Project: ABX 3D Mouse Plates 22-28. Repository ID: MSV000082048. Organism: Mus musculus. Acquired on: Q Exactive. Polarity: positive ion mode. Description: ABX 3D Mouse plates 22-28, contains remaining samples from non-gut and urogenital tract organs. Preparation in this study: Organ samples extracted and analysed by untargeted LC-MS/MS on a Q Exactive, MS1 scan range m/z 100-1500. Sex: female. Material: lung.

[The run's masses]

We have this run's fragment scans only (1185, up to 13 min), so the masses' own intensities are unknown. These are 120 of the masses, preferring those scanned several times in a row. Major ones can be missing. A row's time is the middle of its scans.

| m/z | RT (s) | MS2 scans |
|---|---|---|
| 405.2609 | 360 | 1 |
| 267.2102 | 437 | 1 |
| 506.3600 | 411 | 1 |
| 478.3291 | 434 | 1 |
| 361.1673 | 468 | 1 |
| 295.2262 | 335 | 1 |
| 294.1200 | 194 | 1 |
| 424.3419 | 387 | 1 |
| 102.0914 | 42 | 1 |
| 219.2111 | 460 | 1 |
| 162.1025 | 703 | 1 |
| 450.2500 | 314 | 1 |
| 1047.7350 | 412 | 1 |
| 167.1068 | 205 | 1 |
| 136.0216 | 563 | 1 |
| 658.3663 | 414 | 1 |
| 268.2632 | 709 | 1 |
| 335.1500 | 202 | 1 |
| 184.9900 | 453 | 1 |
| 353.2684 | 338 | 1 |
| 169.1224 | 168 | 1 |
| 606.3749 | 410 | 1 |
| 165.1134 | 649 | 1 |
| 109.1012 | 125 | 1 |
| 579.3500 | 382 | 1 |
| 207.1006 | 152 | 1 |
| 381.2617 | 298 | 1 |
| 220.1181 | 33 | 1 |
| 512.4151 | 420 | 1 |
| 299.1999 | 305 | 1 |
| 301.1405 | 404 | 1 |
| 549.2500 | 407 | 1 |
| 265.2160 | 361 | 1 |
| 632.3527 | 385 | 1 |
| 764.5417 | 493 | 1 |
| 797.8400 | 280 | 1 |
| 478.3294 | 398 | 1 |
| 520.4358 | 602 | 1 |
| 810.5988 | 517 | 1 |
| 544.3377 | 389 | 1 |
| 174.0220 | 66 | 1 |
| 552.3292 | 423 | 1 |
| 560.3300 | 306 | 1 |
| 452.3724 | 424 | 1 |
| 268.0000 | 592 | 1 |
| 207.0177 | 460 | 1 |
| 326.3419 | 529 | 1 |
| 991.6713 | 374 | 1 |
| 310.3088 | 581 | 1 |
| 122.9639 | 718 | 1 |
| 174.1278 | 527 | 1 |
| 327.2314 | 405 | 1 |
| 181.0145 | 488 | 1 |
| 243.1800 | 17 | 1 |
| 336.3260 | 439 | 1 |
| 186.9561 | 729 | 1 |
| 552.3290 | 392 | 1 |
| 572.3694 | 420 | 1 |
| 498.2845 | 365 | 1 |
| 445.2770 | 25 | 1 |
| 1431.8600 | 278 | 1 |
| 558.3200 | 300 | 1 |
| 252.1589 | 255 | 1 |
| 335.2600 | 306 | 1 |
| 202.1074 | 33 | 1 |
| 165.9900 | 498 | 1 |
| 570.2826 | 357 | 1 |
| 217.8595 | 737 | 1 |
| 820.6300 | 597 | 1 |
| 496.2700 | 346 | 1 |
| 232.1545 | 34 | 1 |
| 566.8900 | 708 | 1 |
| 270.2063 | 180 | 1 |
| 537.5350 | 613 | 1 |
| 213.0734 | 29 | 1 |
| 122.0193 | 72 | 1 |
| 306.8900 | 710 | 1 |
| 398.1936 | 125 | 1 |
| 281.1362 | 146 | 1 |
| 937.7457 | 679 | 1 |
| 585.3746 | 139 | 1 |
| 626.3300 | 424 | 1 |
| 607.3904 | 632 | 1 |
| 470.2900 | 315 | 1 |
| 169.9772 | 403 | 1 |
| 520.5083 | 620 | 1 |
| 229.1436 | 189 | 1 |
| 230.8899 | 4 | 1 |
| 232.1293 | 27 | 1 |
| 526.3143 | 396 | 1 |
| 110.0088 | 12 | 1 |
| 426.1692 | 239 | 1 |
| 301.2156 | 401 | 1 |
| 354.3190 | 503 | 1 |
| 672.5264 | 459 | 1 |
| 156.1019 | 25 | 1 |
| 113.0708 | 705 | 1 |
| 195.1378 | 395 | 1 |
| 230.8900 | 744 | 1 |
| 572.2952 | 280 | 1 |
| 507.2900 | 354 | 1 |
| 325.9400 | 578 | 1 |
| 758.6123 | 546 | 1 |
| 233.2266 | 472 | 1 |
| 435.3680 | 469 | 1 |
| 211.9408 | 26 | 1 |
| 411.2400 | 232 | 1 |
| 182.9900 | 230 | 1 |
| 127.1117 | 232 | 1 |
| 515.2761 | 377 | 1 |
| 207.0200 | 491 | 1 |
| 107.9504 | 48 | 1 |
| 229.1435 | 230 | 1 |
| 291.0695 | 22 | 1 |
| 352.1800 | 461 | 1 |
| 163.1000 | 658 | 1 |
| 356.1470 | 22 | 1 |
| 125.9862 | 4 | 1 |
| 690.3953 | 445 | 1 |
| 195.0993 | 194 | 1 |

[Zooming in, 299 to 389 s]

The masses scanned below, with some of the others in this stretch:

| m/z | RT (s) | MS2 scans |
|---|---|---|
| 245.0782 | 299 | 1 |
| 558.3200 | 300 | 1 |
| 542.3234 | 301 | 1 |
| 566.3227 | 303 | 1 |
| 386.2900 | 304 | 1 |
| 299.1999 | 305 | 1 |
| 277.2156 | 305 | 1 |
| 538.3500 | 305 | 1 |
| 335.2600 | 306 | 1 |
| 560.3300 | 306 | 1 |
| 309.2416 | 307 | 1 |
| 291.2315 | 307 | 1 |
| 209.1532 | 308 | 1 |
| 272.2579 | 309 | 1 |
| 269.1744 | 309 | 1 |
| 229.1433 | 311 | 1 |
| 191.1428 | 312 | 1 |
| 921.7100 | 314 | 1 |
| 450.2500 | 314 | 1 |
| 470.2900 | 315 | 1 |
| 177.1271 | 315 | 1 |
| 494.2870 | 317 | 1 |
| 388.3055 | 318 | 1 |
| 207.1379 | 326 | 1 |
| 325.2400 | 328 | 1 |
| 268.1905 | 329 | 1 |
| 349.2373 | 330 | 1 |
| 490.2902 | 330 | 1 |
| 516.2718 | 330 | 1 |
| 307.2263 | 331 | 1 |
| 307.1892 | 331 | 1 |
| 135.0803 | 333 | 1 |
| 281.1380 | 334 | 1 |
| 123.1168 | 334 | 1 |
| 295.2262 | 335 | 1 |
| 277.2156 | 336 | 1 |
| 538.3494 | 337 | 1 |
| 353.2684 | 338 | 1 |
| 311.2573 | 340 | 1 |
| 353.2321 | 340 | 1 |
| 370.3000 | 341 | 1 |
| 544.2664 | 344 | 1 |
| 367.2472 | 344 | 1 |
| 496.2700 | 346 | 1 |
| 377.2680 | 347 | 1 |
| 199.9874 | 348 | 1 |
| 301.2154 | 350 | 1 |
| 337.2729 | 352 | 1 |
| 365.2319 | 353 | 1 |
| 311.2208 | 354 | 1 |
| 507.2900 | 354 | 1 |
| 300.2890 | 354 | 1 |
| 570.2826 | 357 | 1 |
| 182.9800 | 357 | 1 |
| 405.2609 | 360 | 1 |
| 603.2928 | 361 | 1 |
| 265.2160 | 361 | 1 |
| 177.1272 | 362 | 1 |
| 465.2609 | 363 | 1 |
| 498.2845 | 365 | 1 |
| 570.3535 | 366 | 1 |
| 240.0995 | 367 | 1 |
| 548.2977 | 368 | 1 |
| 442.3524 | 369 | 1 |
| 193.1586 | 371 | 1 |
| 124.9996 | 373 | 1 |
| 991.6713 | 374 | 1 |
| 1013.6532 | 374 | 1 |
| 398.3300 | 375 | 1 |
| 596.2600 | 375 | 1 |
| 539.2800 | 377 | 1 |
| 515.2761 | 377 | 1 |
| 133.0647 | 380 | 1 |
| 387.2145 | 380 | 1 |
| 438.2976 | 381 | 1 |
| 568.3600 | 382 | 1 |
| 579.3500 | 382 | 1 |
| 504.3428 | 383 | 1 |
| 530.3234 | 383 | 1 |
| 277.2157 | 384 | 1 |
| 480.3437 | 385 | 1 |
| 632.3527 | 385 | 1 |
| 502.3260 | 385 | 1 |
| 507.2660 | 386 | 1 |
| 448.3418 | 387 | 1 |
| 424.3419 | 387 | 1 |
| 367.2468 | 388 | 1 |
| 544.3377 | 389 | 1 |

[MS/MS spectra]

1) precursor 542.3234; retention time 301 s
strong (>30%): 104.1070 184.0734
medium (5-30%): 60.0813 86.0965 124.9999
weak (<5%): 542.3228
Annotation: Level 3: LPC 20:5 | C28H48NO7P | [M+H]+. The chain is known only by its carbons and double bonds.
Peak formulas, by exact mass: 60.0813: C3H10N+; 86.0965: C5H12N+; 104.1070: C5H14NO+; 124.9999: C2H6O4P+; 184.0734: C5H15NO4P+; 542.3228: C28H49NO7P+ (precursor)

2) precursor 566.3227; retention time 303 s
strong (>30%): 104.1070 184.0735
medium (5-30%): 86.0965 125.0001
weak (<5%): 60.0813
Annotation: Composition C28H50NNaO7P+; not identified further. Estimated probability 0.98. Likely class: Glycerophospholipids.
Peak formulas, by exact mass: 86.0965: C5H12N+; 104.1070: C5H14NO+

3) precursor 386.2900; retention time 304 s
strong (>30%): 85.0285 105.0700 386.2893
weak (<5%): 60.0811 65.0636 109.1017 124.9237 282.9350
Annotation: Lipid: CAR 14:1;O (C21H39NO5, [M+H]+).
Peak formulas, by exact mass: 85.0285: C4H5O2+; 105.0700: C8H9+; 109.1017: C8H13+; 386.2893: C21H40NO5+ (precursor)

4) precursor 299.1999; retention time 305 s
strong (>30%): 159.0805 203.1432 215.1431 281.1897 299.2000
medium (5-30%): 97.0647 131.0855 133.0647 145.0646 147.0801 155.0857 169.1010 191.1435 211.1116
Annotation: Composition C20H27O2+; not identified further. Estimated probability 1.00.
Peak formulas, by exact mass: 97.0647: C6H9O+; 131.0855: C10H11+ (loss of C10H16O2); 133.0647: C9H9O+ (loss of C11H18O); 145.0646: C10H9O+ (loss of C10H18O); 147.0801: C10H11O+ (loss of C10H16O); 155.0857: C12H11+ (loss of C8H16O2); 159.0805: C11H11O+ (loss of C9H16O); 169.1010: C13H13+ (loss of C7H14O2); 191.1435: C13H19O+ (loss of C7H8O); 203.1432: C14H19O+ (loss of C6H8O); 211.1116: C15H15O+ (loss of C5H12O); 215.1431: C15H19O+ (loss of C5H8O); 281.1897: C20H25O+ (loss of H2O); 299.2000: C20H27O2+ (precursor)

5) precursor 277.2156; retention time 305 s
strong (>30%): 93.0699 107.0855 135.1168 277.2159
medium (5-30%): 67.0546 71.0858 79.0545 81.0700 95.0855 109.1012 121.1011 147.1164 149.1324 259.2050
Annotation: Composition C18H29O2+; not identified further. Estimated probability 1.00.
Peak formulas, by exact mass: 67.0546: C5H7+; 71.0858: C5H11+; 79.0545: C6H7+ (loss of C12H22O2); 81.0700: C6H9+ (loss of C12H20O2); 93.0699: C7H9+ (loss of C11H20O2); 95.0855: C7H11+ (loss of C11H18O2); 107.0855: C8H11+ (loss of C10H18O2); 109.1012: C8H13+ (loss of C10H16O2); 121.1011: C9H13+ (loss of C9H16O2); 135.1168: C10H15+ (loss of C8H14O2); 147.1164: C11H15+ (loss of C7H14O2); 149.1324: C11H17+ (loss of C7H12O2); 259.2050: C18H27O+ (loss of H2O); 277.2159: C18H29O2+ (precursor)

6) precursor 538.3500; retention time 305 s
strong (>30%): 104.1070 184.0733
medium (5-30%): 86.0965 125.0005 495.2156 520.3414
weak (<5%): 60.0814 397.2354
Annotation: Lipid LPC 18:1;O (C26H52NO8P, [M+H]+); chains and positions are not fixed. Estimated probability 0.91.
Peak formulas, by exact mass: 86.0965: C5H12N+; 104.1070: C5H14NO+; 125.0005: C2H6O4P+; 184.0733: C5H15NO4P+; 520.3414: C26H51NO7P+ (loss of H2O)

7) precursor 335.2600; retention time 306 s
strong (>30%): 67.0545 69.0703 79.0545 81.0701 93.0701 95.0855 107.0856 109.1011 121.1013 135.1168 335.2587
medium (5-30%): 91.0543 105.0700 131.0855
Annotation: Tentatively the lipid MG 18:3 (C21H36O4, [M+H-H2O]+). Estimated probability 0.67.
Peak formulas, by exact mass: 67.0545: C5H7+; 69.0703: C5H9+; 79.0545: C6H7+; 81.0701: C6H9+; 91.0543: C7H7+; 93.0701: C7H9+; 95.0855: C7H11+; 105.0700: C8H9+; 107.0856: C8H11+; 109.1011: C8H13+; 121.1013: C9H13+; 131.0855: C10H11+; 135.1168: C10H15+; 335.2587: C21H35O3+ (precursor)

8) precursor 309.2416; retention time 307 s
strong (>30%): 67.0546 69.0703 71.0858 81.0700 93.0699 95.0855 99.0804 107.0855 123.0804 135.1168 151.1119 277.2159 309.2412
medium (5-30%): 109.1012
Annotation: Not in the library, but it fragments like FA 18:3;O offset by +14.0157 = +CH2. Likely C19H32O3, observed as [M+H]+. Reads as one more CH2 (methylated form or homolog). Treat the relationship as a lead only.
Peak formulas, by exact mass: 67.0546: C5H7+; 69.0703: C5H9+; 71.0858: C5H11+; 81.0700: C6H9+; 93.0699: C7H9+; 95.0855: C7H11+; 99.0804: C6H11O+; 107.0855: C8H11+; 109.1012: C8H13+; 123.0804: C8H11O+ (loss of C11H22O2); 135.1168: C10H15+ (loss of C9H18O3); 151.1119: C10H15O+ (loss of C9H18O2); 277.2159: C18H29O2+ (loss of CH4O); 309.2412: C19H33O3+ (precursor)

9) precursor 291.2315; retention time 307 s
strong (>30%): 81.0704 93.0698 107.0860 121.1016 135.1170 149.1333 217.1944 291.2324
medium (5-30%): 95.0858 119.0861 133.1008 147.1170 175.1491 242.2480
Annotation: Composition C19H31O2+; not identified further. Estimated probability 1.00.
Peak formulas, by exact mass: 81.0704: C6H9+; 93.0698: C7H9+ (loss of C12H22O2); 95.0858: C7H11+ (loss of C12H20O2); 107.0860: C8H11+ (loss of C11H20O2); 119.0861: C9H11+ (loss of C10H20O2); 121.1016: C9H13+ (loss of C10H18O2); 133.1008: C10H13+ (loss of C9H18O2); 135.1170: C10H15+ (loss of C9H16O2); 147.1170: C11H15+ (loss of C8H16O2); 149.1333: C11H17+ (loss of C8H14O2); 175.1491: C13H19+ (loss of C6H12O2); 217.1944: C16H25+ (loss of C3H6O2); 291.2324: C19H31O2+ (precursor)

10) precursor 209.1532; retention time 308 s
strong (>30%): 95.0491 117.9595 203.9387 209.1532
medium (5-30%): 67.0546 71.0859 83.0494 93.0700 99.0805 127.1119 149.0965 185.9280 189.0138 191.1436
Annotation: Composition C13H21O2+; not identified further. Estimated probability 0.97.
Peak formulas, by exact mass: 67.0546: C5H7+ (loss of C8H14O2); 71.0859: C5H11+ (loss of C8H10O2); 83.0494: C5H7O+ (loss of C8H14O); 93.0700: C7H9+ (loss of C6H12O2); 95.0491: C6H7O+ (loss of C7H14O); 99.0805: C6H11O+ (loss of C7H10O); 127.1119: C8H15O+ (loss of C5H6O); 149.0965: C10H13O+ (loss of C3H8O); 191.1436: C13H19O+ (loss of H2O); 209.1532: C13H21O2+ (precursor)

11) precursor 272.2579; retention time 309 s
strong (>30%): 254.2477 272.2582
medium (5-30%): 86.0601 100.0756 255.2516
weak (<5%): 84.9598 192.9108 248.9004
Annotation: Likely formula C16H33NO2 ([M+H]+, ion C16H34NO2+). Estimated probability 0.81.
Peak formulas, by exact mass: 86.0601: C4H8NO+ (loss of C12H26O); 100.0756: C5H10NO+ (loss of C11H24O); 254.2477: C16H32NO+ (loss of H2O); 272.2582: C16H34NO2+ (precursor)
Possible structures for C16H33NO2 [M+H]+ (probability): CCCCCCCCCCCCN1CCOC(O)C1 (in silico) (11%); something else (89%)

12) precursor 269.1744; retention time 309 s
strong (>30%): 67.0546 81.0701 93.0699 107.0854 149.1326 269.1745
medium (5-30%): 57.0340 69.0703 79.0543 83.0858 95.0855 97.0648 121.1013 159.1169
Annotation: Composition C15H25O4+; not identified further. Estimated probability 1.00.
Peak formulas, by exact mass: 57.0340: C3H5O+; 67.0546: C5H7+; 69.0703: C5H9+; 79.0543: C6H7+ (loss of C9H18O4); 81.0701: C6H9+ (loss of C9H16O4); 83.0858: C6H11+ (loss of C9H14O4); 93.0699: C7H9+ (loss of C8H16O4); 95.0855: C7H11+ (loss of C8H14O4); 97.0648: C6H9O+ (loss of C9H16O3); 107.0854: C8H11+ (loss of C7H14O4); 121.1013: C9H13+ (loss of C6H12O4); 149.1326: C11H17+ (loss of C4H8O4); 159.1169: C12H15+; 269.1745: C15H25O4+ (precursor)

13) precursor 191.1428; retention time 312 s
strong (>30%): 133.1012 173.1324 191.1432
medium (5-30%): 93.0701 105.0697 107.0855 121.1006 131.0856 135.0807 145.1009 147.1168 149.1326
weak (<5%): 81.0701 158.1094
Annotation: Composition C13H19O+; not identified further. Estimated probability 1.00.
Peak formulas, by exact mass: 93.0701: C7H9+ (loss of C6H10O); 105.0697: C8H9+ (loss of C5H10O); 107.0855: C8H11+ (loss of C5H8O); 121.1006: C9H13+ (loss of C4H6O); 131.0856: C10H11+ (loss of C3H8O); 133.1012: C10H13+ (loss of C3H6O); 135.0807: C9H11O+ (loss of C4H8); 145.1009: C11H13+ (loss of C2H6O); 147.1168: C11H15+ (loss of C2H4O); 149.1326: C11H17+ (loss of C2H2O); 173.1324: C13H17+ (loss of H2O); 191.1432: C13H19O+ (precursor)

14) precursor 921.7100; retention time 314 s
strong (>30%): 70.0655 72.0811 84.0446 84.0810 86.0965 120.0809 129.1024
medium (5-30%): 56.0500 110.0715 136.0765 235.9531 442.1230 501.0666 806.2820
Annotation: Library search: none. No confident formula. Fragments with one fitting formula: 129.1024 C6H13N2O+, 120.0809 C8H10N+, 110.0715 C5H8N3+, 86.0965 C5H12N+, 84.0810 C5H10N+, 84.0446 C4H6NO+, 72.0811 C4H10N+, 70.0655 C4H8N+, 56.0500 C3H6N+.

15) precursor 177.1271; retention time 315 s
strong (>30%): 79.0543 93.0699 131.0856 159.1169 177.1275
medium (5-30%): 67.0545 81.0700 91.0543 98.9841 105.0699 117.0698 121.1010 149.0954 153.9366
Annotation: Composition C12H17O+; not identified further. Estimated probability 1.00.
Peak formulas, by exact mass: 67.0545: C5H7+ (loss of C7H10O); 79.0543: C6H7+ (loss of C6H10O); 81.0700: C6H9+ (loss of C6H8O); 91.0543: C7H7+ (loss of C5H10O); 93.0699: C7H9+ (loss of C5H8O); 105.0699: C8H9+ (loss of C4H8O); 117.0698: C9H9+ (loss of C3H8O); 121.1010: C9H13+ (loss of C3H4O); 131.0856: C10H11+ (loss of C2H6O); 149.0954: C10H13O+ (loss of C2H4); 159.1169: C12H15+ (loss of H2O); 177.1275: C12H17O+ (precursor)

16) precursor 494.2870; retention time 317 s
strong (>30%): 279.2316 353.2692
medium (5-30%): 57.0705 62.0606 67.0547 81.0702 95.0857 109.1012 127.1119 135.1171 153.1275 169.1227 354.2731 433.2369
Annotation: Composition C23H45NO8P+; not identified further. Estimated probability 0.99. Likely class: Glycerophospholipids.
Peak formulas, by exact mass: 57.0705: C4H9+; 62.0606: C2H8NO+; 67.0547: C5H7+; 81.0702: C6H9+; 95.0857: C7H11+; 109.1012: C8H13+; 127.1119: C8H15O+; 135.1171: C10H15+; 153.1275: C10H17O+; 169.1227: C10H17O2+; 279.2316: C18H31O2+; 353.2692: C21H37O4+ (loss of C2H8NO4P); 433.2369: C21H38O7P+ (loss of C2H7NO)

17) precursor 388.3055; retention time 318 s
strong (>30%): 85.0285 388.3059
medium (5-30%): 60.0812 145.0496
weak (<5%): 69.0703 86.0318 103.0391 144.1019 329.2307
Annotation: Fragments are those of a acylcarnitine. Mass fits CAR 14:0;O, C21H41NO5, as [M+H]+.
Peak formulas, by exact mass: 60.0812: C3H10N+; 85.0285: C4H5O2+; 103.0391: C4H7O3+; 145.0496: C6H9O4+; 388.3059: C21H42NO5+ (precursor)

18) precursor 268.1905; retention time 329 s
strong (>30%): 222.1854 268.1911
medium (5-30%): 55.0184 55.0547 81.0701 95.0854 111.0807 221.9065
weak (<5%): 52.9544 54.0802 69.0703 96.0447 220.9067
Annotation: Likely formula C15H25NO3 ([M+H]+, ion C15H26NO3+). Estimated probability 0.81. Likely class: Carboxylic acids and derivatives.
Peak formulas, by exact mass: 55.0184: C3H3O+; 55.0547: C4H7+; 69.0703: C5H9+ (loss of C10H17NO3); 81.0701: C6H9+ (loss of C9H17NO3); 95.0854: C7H11+ (loss of C8H15NO3); 96.0447: C5H6NO+ (loss of C10H20O2); 111.0807: C7H11O+ (loss of C8H15NO2); 222.1854: C14H24NO+ (loss of CH2O2); 268.1911: C15H26NO3+ (precursor)

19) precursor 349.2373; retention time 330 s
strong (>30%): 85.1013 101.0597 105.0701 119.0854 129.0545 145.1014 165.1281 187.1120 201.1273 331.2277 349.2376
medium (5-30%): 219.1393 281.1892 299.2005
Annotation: Composition C21H33O4+; not identified further. Estimated probability 1.00.
Peak formulas, by exact mass: 85.1013: C6H13+; 101.0597: C5H9O2+; 105.0701: C8H9+; 119.0854: C9H11+; 129.0545: C6H9O3+; 145.1014: C11H13+; 165.1281: C11H17O+ (loss of C10H16O3); 187.1120: C13H15O+ (loss of C8H18O3); 201.1273: C14H17O+ (loss of C7H16O3); 281.1892: C20H25O+; 299.2005: C20H27O2+; 331.2277: C21H31O3+ (loss of H2O); 349.2376: C21H33O4+ (precursor)

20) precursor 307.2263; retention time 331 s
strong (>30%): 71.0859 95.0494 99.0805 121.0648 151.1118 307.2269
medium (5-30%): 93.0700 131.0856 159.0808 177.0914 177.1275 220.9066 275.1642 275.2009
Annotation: Composition C19H31O3+; not identified further. Estimated probability 0.99.
Peak formulas, by exact mass: 71.0859: C5H11+; 93.0700: C7H9+; 95.0494: C6H7O+; 99.0805: C6H11O+; 121.0648: C8H9O+ (loss of C11H22O2); 131.0856: C10H11+ (loss of C9H20O3); 151.1118: C10H15O+ (loss of C9H16O2); 159.0808: C11H11O+; 177.0914: C11H13O2+ (loss of C8H18O); 177.1275: C12H17O+ (loss of C7H14O2); 275.2009: C18H27O2+ (loss of CH4O); 307.2269: C19H31O3+ (precursor)
Possible structures for C19H30O3 [M+H]+ (probability): methyl 9-(5-pentylfuran-2-yl)non-8-enoate, CCCCCc1ccc(C=CCCCCCCC(=O)OC)o1 (8%); CCC=CCC1C(=O)C=CC1CCCCCCCC(=O)OC (4%); something else (88%)

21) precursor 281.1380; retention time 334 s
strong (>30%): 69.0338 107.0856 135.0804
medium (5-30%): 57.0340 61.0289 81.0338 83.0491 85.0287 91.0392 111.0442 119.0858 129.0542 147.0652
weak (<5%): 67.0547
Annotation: Composition C15H21O5+; not identified further. Estimated probability 1.00.
Peak formulas, by exact mass: 57.0340: C3H5O+; 61.0289: C2H5O2+; 69.0338: C4H5O+; 81.0338: C5H5O+; 83.0491: C5H7O+ (loss of C10H14O4); 85.0287: C4H5O2+ (loss of C11H16O3); 91.0392: C3H7O3+ (loss of C12H14O2); 107.0856: C8H11+ (loss of C7H10O5); 111.0442: C6H7O2+ (loss of C9H14O3); 119.0858: C9H11+ (loss of C6H10O5); 129.0542: C6H9O3+ (loss of C9H12O2); 135.0804: C9H11O+ (loss of C6H10O4); 147.0652: C6H11O4+ (loss of C9H10O)
Possible structures for C15H22O6 [M+H-H2O]+ (probability): Cc1ccc(C2OC(CO)C(O)C(C(O)CO)O2)cc1C (27%); Cc1ccc(C2OCC(O)C(C(O)C(O)CO)O2)cc1C (9%); Cc1ccc(C2OCC(O)C(C(O)C(O)CO)O2)c(C)c1 (7%); something else (57%)

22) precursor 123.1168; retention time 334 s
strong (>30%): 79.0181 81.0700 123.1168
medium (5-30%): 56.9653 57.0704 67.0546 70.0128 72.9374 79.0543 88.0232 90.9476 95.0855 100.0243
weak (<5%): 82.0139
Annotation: Composition C9H15+; not identified further. This scan alone may not settle the call. Estimated probability 0.96.
Peak formulas, by exact mass: 57.0704: C4H9+ (loss of C5H6); 67.0546: C5H7+ (loss of C4H8); 79.0543: C6H7+ (loss of C3H8); 81.0700: C6H9+ (loss of C3H6); 95.0855: C7H11+ (loss of C2H4); 123.1168: C9H15+ (precursor)

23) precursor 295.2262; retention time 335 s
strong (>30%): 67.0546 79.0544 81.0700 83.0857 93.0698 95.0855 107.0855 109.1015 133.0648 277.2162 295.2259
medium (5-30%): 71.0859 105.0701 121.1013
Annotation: Composition C18H31O3+; not identified further. Estimated probability 1.00.
Peak formulas, by exact mass: 67.0546: C5H7+; 71.0859: C5H11+; 79.0544: C6H7+; 81.0700: C6H9+; 83.0857: C6H11+; 93.0698: C7H9+; 95.0855: C7H11+; 105.0701: C8H9+ (loss of C10H22O3); 107.0855: C8H11+ (loss of C10H20O3); 109.1015: C8H13+ (loss of C10H18O3); 121.1013: C9H13+ (loss of C9H18O3); 133.0648: C9H9O+; 277.2162: C18H29O2+ (loss of H2O); 295.2259: C18H31O3+ (precursor)

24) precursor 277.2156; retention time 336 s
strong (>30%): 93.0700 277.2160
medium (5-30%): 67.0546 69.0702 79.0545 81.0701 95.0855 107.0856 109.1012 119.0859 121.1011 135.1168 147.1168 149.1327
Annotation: Composition C18H29O2+; not identified further. Estimated probability 1.00.
Peak formulas, by exact mass: 67.0546: C5H7+; 69.0702: C5H9+; 79.0545: C6H7+ (loss of C12H22O2); 81.0701: C6H9+ (loss of C12H20O2); 93.0700: C7H9+ (loss of C11H20O2); 95.0855: C7H11+ (loss of C11H18O2); 107.0856: C8H11+ (loss of C10H18O2); 109.1012: C8H13+ (loss of C10H16O2); 119.0859: C9H11+ (loss of C9H18O2); 121.1011: C9H13+ (loss of C9H16O2); 135.1168: C10H15+ (loss of C8H14O2); 147.1168: C11H15+ (loss of C7H14O2); 149.1327: C11H17+ (loss of C7H12O2); 277.2160: C18H29O2+ (precursor)

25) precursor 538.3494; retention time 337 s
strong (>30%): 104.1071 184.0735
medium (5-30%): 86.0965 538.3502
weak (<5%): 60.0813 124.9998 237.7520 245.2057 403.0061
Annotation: Lipid LPC 18:1;O (C26H52NO8P, [M+H]+); chains and positions are not fixed. Estimated probability 0.91.
Peak formulas, by exact mass: 86.0965: C5H12N+; 104.1071: C5H14NO+; 124.9998: C2H6O4P+; 184.0735: C5H15NO4P+; 538.3502: C26H53NO8P+ (precursor)

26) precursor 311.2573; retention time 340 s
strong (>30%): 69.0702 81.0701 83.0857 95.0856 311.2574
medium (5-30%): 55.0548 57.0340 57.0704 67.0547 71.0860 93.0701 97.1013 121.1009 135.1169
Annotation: Composition C19H35O3+; not identified further. Estimated probability 1.00. Likely class: Glycerolipids.
Peak formulas, by exact mass: 55.0548: C4H7+; 57.0340: C3H5O+; 57.0704: C4H9+; 67.0547: C5H7+; 69.0702: C5H9+; 71.0860: C5H11+; 81.0701: C6H9+; 83.0857: C6H11+; 93.0701: C7H9+; 95.0856: C7H11+; 97.1013: C7H13+; 121.1009: C9H13+ (loss of C10H22O3); 135.1169: C10H15+ (loss of C9H20O3); 311.2574: C19H35O3+ (precursor)

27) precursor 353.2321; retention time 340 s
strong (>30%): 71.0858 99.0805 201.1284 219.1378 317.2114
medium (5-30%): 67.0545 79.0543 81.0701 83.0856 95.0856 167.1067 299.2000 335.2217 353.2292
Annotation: Composition C20H33O5+; not identified further. Estimated probability 1.00.
Peak formulas, by exact mass: 67.0545: C5H7+; 71.0858: C5H11+; 79.0543: C6H7+; 81.0701: C6H9+; 83.0856: C6H11+; 95.0856: C7H11+; 99.0805: C6H11O+; 167.1067: C10H15O2+ (loss of C10H18O3); 219.1378: C14H19O2+ (loss of C6H14O3); 299.2000: C20H27O2+ (loss of 3 H2O); 317.2114: C20H29O3+ (loss of 2 H2O); 335.2217: C20H31O4+ (loss of H2O); 353.2292: C20H33O5+ (precursor)

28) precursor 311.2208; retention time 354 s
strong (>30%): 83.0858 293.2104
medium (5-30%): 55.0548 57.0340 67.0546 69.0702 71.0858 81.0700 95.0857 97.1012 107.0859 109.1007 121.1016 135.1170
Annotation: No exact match. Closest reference: 8-hydroxy-8-(3-octyloxiran-2-yl)octanoic acid, CCCCCCCCC1OC1C(O)CCCCCCC(=O)O ([M+H-H2O]+ 297.2424), shifted by +13.9793 (+O -H2). That gives C18H31O4+. Treat the relationship as a lead only.
Peak formulas, by exact mass: 55.0548: C4H7+; 67.0546: C5H7+; 69.0702: C5H9+; 71.0858: C5H11+; 81.0700: C6H9+; 83.0858: C6H11+; 95.0857: C7H11+; 97.1012: C7H13+; 107.0859: C8H11+; 109.1007: C8H13+; 121.1016: C9H13+ (loss of C9H18O4); 135.1170: C10H15+ (loss of C8H16O4); 293.2104: C18H29O3+ (loss of H2O)

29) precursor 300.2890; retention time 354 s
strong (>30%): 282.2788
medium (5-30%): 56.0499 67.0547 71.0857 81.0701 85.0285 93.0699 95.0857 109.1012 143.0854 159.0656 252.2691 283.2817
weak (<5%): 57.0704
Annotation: Likely formula C18H37NO2 ([M+H]+, ion C18H38NO2+). Estimated probability 0.94.
Peak formulas, by exact mass: 56.0499: C3H6N+; 57.0704: C4H9+; 67.0547: C5H7+; 71.0857: C5H11+; 81.0701: C6H9+; 85.0285: C4H5O2+; 93.0699: C7H9+; 95.0857: C7H11+; 109.1012: C8H13+; 252.2691: C17H34N+ (loss of CH4O2); 282.2788: C18H36NO+ (loss of H2O)

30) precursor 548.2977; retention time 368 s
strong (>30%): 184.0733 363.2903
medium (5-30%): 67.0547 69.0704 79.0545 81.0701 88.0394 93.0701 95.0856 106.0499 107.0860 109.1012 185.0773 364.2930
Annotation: Lipid LPS 20:3 (C26H46NO9P, [M+H]+); chains and positions are not fixed. Estimated probability 0.93.
Peak formulas, by exact mass: 67.0547: C5H7+; 69.0704: C5H9+; 79.0545: C6H7+; 81.0701: C6H9+; 88.0394: C3H6NO2+; 93.0701: C7H9+; 95.0856: C7H11+; 106.0499: C3H8NO3+; 107.0860: C8H11+; 109.1012: C8H13+; 184.0733: C5H15NO4P+; 363.2903: C23H39O3+ (loss of C3H8NO6P)

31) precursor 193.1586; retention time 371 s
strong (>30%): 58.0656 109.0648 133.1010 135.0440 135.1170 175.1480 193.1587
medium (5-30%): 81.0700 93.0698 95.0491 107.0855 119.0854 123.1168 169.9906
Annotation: Likely formula C13H20O ([M+H]+, ion C13H21O+). Estimated probability 0.77.
Peak formulas, by exact mass: 81.0700: C6H9+ (loss of C7H12O); 93.0698: C7H9+ (loss of C6H12O); 95.0491: C6H7O+ (loss of C7H14); 107.0855: C8H11+ (loss of C5H10O); 109.0648: C7H9O+ (loss of C6H12); 119.0854: C9H11+ (loss of C4H10O); 123.1168: C9H15+ (loss of C4H6O); 133.1010: C10H13+ (loss of C3H8O); 135.1170: C10H15+ (loss of C3H6O); 175.1480: C13H19+ (loss of H2O); 193.1587: C13H21O+ (precursor)

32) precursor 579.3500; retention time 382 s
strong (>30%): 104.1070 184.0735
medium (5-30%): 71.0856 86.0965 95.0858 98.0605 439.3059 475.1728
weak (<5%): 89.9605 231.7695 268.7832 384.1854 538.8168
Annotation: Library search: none. No confident formula. Fragments with one fitting formula: 104.1070 C5H14NO+, 98.0605 C5H8NO+, 95.0858 C7H11+, 86.0965 C5H12N+, 71.0856 C5H11+.

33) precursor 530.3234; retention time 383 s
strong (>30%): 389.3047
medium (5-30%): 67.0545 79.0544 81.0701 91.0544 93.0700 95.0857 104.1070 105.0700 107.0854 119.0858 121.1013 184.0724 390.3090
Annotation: Composition C27H49NO7P+; not identified further. Estimated probability 1.00. Likely class: Glycerophospholipids.
Peak formulas, by exact mass: 67.0545: C5H7+; 79.0544: C6H7+; 81.0701: C6H9+; 91.0544: C7H7+; 93.0700: C7H9+; 95.0857: C7H11+; 104.1070: C5H14NO+; 105.0700: C8H9+; 107.0854: C8H11+; 119.0858: C9H11+; 121.1013: C9H13+; 184.0724: C5H15NO4P+; 389.3047: C25H41O3+ (loss of C2H8NO4P)

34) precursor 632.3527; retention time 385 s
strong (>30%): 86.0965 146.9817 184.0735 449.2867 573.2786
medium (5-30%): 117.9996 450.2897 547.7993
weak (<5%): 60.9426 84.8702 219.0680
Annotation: Level 3: C29H56NO10P | [M+Na]+ | PC 21:1;O2 or isomer. Only the total of carbons and double bonds is known. (phosphatidylcholine).
Peak formulas, by exact mass: 86.0965: C5H12N+; 146.9817: C2H5NaO4P+; 449.2867: C24H42NaO6+ (loss of C5H14NO4P); 573.2786: C26H47NaO10P+ (loss of C3H9N)

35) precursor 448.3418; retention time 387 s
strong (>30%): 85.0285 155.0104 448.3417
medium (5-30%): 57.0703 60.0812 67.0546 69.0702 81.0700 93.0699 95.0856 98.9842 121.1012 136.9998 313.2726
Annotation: Composition C27H46NO4+; not identified further. Estimated probability 1.00. Likely class: Fatty Acyls.
Peak formulas, by exact mass: 57.0703: C4H9+; 60.0812: C3H10N+; 67.0546: C5H7+; 69.0702: C5H9+; 81.0700: C6H9+; 85.0285: C4H5O2+; 93.0699: C7H9+; 95.0856: C7H11+; 121.1012: C9H13+; 313.2726: C19H37O3+ (loss of C8H9NO); 448.3417: C27H46NO4+ (precursor)

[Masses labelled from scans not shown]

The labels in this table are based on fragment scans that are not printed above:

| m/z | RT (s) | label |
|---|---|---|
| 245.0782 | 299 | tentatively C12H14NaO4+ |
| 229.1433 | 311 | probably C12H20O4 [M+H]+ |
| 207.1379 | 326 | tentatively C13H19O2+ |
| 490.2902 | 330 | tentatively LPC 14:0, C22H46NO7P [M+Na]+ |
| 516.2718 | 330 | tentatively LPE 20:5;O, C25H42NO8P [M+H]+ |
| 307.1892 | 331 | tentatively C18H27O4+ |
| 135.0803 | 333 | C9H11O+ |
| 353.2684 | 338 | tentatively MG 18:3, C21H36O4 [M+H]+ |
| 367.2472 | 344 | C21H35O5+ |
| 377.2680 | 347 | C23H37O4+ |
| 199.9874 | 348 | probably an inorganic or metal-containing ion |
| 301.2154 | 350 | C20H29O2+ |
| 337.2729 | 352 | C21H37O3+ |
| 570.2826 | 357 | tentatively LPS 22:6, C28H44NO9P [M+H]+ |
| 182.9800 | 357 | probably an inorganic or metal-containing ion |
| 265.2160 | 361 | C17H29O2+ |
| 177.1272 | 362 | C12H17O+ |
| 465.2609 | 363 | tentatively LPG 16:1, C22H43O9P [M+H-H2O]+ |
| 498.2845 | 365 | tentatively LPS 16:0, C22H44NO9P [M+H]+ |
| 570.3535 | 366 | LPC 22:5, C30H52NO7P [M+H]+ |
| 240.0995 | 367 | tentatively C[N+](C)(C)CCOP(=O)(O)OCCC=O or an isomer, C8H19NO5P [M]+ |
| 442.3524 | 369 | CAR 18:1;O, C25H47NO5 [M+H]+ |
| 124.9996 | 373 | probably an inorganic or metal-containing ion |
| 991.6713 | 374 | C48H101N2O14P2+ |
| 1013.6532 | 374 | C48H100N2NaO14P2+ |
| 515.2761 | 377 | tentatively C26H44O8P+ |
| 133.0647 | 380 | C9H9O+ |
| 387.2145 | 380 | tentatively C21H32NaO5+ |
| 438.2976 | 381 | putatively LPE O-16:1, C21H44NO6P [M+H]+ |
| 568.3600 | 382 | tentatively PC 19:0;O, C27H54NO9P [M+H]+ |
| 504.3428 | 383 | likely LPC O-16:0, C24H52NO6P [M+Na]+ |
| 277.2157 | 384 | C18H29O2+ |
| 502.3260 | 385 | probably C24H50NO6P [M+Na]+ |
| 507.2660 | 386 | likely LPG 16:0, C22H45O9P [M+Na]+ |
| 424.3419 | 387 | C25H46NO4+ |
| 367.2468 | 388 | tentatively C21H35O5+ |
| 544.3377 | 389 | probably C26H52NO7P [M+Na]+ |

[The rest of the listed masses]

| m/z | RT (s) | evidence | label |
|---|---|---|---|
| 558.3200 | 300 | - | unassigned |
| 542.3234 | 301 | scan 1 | LPC 20:5, C28H48NO7P [M+H]+ |
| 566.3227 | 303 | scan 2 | C28H50NNaO7P+ |
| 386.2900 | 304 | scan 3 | CAR 14:1;O, C21H39NO5 [M+H]+ |
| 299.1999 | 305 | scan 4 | C20H27O2+ |
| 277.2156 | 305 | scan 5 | C18H29O2+ |
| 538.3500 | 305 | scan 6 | LPC 18:1;O, C26H52NO8P [M+H]+ |
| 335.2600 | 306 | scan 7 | tentatively MG 18:3, C21H36O4 [M+H-H2O]+ |
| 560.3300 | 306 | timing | probably [M+Na]+ of the molecule that gives 538.3500 (LPC 18:1;O) |
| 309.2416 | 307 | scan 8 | probably C19H32O3 [M+H]+ |
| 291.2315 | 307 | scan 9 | C19H31O2+ |
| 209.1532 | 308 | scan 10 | C13H21O2+ |
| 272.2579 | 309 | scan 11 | probably C16H33NO2 [M+H]+ |
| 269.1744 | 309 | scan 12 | C15H25O4+ |
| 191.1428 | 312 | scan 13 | C13H19O+ |
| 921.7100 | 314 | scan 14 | unassigned |
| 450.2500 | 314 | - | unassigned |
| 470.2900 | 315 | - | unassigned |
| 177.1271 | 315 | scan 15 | C12H17O+ |
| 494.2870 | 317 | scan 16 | C23H45NO8P+ |
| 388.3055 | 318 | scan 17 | CAR 14:0;O, C21H41NO5 [M+H]+ |
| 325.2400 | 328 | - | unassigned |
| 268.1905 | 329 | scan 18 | probably C15H25NO3 [M+H]+ |
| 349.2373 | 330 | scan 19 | C21H33O4+ |
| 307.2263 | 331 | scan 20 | C19H31O3+ |
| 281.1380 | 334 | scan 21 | C15H21O5+ |
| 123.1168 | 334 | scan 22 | probably C9H15+ |
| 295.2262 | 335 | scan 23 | C18H31O3+ |
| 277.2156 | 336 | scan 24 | C18H29O2+ |
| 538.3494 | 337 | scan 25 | LPC 18:1;O, C26H52NO8P [M+H]+ |
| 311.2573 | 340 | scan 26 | C19H35O3+ |
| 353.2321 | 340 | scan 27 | C20H33O5+ |
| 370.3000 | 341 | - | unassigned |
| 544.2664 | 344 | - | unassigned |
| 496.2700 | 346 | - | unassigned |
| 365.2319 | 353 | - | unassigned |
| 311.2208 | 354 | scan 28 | C18H31O4+ |
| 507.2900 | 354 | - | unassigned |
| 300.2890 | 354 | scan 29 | probably C18H37NO2 [M+H]+ |
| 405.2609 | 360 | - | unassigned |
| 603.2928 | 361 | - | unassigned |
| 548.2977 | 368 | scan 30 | LPS 20:3, C26H46NO9P [M+H]+ |
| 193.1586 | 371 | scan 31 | probably C13H20O [M+H]+ |
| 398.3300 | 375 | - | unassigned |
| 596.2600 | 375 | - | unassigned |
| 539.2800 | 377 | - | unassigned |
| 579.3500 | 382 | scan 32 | unassigned |
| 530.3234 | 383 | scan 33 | C27H49NO7P+ |
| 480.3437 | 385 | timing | probably [M+H]+ of the molecule that gives 502.3260 (C24H50NO6P) |
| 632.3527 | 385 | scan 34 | tentatively PC 21:1;O2 or an isomer, C29H56NO10P [M+Na]+ |
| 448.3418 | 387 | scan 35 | C27H46NO4+ |

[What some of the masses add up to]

- At 305 s, 2 masses probably come from one molecule, LPC 18:1;O (C26H52NO8P): 538.3500 [M+H]+ and 560.3300 [M+Na]+.
- At 385 s, 2 masses probably come from one molecule, C24H50NO6P: 502.3260 [M+Na]+ and 480.3437 [M+H]+.